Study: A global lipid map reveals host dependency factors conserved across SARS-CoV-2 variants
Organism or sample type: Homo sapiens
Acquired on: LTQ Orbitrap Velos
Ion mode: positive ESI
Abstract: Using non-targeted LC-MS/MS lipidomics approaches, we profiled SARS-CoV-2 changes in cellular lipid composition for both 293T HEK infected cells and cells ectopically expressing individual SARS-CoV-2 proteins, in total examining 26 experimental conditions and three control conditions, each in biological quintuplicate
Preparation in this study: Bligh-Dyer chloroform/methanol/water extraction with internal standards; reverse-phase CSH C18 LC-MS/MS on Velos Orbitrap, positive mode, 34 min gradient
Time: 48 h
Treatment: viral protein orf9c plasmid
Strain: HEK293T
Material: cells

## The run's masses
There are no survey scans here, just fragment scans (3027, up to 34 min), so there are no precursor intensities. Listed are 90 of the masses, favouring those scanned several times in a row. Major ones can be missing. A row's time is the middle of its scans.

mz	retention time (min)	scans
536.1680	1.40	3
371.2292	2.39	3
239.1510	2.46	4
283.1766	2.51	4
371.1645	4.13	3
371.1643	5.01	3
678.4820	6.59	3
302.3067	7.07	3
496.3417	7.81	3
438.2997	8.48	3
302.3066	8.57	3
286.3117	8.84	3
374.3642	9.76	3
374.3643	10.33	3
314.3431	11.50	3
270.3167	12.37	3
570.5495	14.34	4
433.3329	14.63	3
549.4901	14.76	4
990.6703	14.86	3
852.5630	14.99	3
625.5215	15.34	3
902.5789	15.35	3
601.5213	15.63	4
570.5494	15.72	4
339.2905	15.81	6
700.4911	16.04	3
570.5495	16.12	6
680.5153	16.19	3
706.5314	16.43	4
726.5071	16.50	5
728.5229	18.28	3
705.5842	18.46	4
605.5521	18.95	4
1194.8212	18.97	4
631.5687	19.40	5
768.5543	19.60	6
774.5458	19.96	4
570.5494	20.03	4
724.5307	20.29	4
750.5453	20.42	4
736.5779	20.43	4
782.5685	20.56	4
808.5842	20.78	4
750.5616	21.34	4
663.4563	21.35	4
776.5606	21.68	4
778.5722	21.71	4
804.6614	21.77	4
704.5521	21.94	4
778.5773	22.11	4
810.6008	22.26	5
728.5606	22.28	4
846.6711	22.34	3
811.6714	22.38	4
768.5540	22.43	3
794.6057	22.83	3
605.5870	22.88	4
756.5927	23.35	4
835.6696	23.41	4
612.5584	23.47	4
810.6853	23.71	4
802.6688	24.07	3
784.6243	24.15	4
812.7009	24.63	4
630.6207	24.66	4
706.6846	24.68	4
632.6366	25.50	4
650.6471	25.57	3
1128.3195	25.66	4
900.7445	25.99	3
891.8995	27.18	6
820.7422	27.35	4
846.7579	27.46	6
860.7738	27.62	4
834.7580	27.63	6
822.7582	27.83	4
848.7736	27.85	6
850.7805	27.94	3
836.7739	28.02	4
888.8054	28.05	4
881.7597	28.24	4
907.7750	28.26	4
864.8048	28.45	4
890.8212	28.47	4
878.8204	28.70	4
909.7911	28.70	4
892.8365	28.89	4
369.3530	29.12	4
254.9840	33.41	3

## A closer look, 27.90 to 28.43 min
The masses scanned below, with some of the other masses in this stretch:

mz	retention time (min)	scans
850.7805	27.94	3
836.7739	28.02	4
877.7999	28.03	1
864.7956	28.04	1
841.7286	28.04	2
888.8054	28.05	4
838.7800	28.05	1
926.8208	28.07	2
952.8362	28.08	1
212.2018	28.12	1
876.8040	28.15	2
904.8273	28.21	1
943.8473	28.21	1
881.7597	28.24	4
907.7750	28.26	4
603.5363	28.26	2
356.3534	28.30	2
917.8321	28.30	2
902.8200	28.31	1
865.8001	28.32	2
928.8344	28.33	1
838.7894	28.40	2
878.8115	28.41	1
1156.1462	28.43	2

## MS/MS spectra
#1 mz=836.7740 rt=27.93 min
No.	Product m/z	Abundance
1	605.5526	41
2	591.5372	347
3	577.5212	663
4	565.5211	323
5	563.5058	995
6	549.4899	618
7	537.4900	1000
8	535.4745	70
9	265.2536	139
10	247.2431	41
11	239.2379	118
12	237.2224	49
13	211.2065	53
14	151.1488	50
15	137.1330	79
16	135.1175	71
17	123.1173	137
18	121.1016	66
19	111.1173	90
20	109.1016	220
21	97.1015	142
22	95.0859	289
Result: Lipid: TG 49:1 (C52H98O6, [M+NH4]+). Only the total of carbons and double bonds is known.
Peak formulas, by exact mass:
- m/z 605.5526 C39H73O4+
- m/z 591.5372 C38H71O4+
- m/z 577.5212 C37H69O4+
- m/z 565.5211 C36H69O4+
- m/z 563.5058 C36H67O4+
- m/z 549.4899 C35H65O4+
- m/z 537.4900 C34H65O4+
- m/z 535.4745 C34H63O4+
- m/z 265.2536 C18H33O+
- m/z 247.2431 C18H31+
- m/z 239.2379 C16H31O+
- m/z 237.2224 C16H29O+
- m/z 211.2065 C14H27O+
- m/z 151.1488 C11H19+
- m/z 137.1330 C10H17+
- m/z 135.1175 C10H15+
- m/z 123.1173 C9H15+
- m/z 121.1016 C9H13+
- m/z 111.1173 C8H15+
- m/z 109.1016 C8H13+
- m/z 97.1015 C7H13+
- m/z 95.0859 C7H11+

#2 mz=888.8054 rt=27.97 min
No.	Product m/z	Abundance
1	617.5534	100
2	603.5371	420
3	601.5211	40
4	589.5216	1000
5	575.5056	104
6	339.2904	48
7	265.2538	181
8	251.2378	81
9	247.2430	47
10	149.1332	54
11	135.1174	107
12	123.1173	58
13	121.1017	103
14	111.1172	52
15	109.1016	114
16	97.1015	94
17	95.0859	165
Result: Level 3: TG 53:3 | C56H102O6 | [M+NH4]+.
Peak formulas, by exact mass:
- m/z 617.5534 C40H73O4+
- m/z 603.5371 C39H71O4+
- m/z 601.5211 C39H69O4+
- m/z 589.5216 C38H69O4+
- m/z 575.5056 C37H67O4+
- m/z 339.2904 C21H39O3+
- m/z 265.2538 C18H33O+
- m/z 251.2378 C17H31O+
- m/z 247.2430 C18H31+
- m/z 149.1332 C11H17+
- m/z 135.1174 C10H15+
- m/z 123.1173 C9H15+
- m/z 121.1017 C9H13+
- m/z 111.1172 C8H15+
- m/z 109.1016 C8H13+
- m/z 97.1015 C7H13+
- m/z 95.0859 C7H11+

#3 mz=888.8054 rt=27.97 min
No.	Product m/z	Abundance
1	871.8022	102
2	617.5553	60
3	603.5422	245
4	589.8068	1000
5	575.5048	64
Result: Tentative composition C56H106NO6+.

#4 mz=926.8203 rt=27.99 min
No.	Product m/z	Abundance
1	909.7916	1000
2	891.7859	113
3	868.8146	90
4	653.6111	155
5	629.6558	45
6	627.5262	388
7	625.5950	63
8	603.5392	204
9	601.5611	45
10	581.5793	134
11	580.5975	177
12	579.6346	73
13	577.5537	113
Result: The ion is C59H108NO6+. (p = 0.95). Class: Glycerolipids.
Peak formulas, by exact mass:
- m/z 909.7916 C59H105O6+ (loss of NH3)
- m/z 891.7859 C59H103O5+ (loss of H2O + NH3)
- m/z 868.8146 C57H106NO4+ (loss of C2H2O2)
- m/z 653.6111 C41H81O5+
- m/z 627.5262 C40H69NO4+•
- m/z 625.5950 C43H77O2+
- m/z 603.5392 C39H71O4+
- m/z 580.5975 C42H76+•

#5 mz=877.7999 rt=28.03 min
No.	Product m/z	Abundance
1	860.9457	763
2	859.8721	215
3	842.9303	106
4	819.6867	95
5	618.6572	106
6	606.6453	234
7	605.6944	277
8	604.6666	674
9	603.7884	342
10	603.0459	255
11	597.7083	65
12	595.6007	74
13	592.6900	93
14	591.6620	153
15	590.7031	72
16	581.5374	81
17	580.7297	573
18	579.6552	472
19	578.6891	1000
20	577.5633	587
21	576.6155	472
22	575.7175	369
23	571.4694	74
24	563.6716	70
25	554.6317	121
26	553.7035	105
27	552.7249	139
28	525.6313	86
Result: Tentative composition C54H105N2O6+. This scan alone may not settle the call.

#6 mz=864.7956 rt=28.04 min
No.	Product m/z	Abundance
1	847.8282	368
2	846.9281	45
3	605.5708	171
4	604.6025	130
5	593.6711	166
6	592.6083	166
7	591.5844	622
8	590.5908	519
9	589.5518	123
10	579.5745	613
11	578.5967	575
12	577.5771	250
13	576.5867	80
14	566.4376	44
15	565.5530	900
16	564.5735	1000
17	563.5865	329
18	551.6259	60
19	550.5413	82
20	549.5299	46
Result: Tentative composition C54H104NO6+. What was isolated is the M+2 isotope of that ion.

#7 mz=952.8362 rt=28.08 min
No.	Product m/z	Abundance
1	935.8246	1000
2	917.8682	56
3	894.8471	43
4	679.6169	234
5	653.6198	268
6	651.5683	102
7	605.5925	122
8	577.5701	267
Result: The ion is C61H110NO6+.

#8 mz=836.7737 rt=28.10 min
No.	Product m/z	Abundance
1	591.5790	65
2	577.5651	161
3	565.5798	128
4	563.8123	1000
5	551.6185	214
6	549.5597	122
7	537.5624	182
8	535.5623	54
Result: Tentative composition C52H102NO6+. This scan alone may not settle the call. Much of the strong signal is not assigned to this ion.

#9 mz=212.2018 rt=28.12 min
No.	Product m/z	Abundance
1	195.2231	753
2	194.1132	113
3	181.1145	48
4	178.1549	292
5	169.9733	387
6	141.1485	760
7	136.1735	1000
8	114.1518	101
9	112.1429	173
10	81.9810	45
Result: Tentative composition C13H26NO+. Much of the strong signal is not assigned to this ion.

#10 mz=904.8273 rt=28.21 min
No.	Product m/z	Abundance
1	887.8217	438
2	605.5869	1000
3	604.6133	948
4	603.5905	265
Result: The ion is C57H108NO6+. What was isolated is the M+2 isotope of that ion.

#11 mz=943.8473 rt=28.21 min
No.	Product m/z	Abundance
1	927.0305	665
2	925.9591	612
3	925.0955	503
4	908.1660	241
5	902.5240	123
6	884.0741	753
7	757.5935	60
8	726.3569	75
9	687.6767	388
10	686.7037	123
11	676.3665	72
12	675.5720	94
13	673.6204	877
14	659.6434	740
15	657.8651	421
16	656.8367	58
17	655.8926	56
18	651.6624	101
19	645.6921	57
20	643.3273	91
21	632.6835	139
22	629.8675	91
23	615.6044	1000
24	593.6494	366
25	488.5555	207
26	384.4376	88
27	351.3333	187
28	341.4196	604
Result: Tentative composition C59H111N2O6+. Another ion of the same compound would help confirm this.

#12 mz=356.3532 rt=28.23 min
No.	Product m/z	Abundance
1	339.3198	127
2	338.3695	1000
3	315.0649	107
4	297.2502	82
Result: Tentative composition C22H46NO2+. Much of the strong signal is not assigned to this ion.

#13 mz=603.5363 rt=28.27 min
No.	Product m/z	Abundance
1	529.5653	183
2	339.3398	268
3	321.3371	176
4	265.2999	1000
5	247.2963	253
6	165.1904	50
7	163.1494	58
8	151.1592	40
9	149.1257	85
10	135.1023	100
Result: The ion is C39H71O4+. This scan alone may not settle the call. Much of the strong signal is not assigned to this ion.

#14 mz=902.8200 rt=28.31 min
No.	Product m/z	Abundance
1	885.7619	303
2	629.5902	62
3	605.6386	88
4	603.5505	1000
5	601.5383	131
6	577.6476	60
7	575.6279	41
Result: The ion is C57H108NO6+.

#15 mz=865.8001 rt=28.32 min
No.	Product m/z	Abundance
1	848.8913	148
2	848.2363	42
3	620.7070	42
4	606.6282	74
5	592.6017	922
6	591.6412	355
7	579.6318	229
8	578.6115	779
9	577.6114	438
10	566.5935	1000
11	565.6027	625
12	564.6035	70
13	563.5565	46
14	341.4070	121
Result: Tentative composition C53H105N2O6+. This scan alone may not settle the call.

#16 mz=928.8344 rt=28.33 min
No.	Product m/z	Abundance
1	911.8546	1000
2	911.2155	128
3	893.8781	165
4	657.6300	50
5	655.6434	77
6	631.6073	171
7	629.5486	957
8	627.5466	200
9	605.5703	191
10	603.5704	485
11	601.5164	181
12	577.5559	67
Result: The ion is C59H110NO6+.

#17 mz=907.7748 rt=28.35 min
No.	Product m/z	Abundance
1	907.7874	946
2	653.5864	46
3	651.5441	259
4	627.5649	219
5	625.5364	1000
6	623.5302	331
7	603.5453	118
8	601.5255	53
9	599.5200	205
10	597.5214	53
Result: The ion is C57H104NaO6+. This scan alone may not settle the call.

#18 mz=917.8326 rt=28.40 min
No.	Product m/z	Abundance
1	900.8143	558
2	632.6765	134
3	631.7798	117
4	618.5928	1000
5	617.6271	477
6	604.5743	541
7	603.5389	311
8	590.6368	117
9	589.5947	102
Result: Tentative composition C57H109N2O6+. Another ion of the same compound would help confirm this.

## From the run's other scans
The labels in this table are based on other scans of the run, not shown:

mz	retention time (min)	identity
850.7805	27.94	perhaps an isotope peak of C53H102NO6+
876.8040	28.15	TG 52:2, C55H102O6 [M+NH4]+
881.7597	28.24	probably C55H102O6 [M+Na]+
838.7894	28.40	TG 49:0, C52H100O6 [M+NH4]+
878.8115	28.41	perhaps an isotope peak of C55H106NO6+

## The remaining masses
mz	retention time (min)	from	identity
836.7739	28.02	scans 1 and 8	TG 49:1, C52H98O6 [M+NH4]+
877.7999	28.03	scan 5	tentatively C54H105N2O6+
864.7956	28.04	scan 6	perhaps an isotope peak of C54H104NO6+
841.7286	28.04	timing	probably [M+Na]+ of the molecule that gives 836.7739 (TG 49:1)
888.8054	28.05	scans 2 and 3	TG 53:3, C56H102O6 [M+NH4]+
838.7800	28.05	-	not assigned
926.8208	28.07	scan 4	C59H108NO6+
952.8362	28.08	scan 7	probably C61H110NO6+
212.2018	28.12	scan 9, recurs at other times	tentatively C13H26NO+ (the spectrum may be mixed) (perhaps background, or a peak's tail)
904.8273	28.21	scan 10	perhaps an isotope peak of C57H108NO6+
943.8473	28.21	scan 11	tentatively C59H111N2O6+
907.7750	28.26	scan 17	probably C57H104NaO6+
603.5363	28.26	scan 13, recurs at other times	probably C39H71O4+ (the spectrum may be mixed) (perhaps background, or a peak's tail)
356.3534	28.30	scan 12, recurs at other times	tentatively C22H46NO2+ (the spectrum may be mixed) (perhaps background, or a peak's tail)
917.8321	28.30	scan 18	tentatively C57H109N2O6+
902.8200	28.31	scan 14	probably C57H108NO6+
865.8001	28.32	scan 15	tentatively C53H105N2O6+
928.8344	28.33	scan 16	probably C59H110NO6+
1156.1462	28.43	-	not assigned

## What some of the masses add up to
- At 28.02 min, 2 masses probably come from one molecule, TG 49:1 (C52H98O6): 836.7739 [M+NH4]+ and 841.7286 [M+Na]+.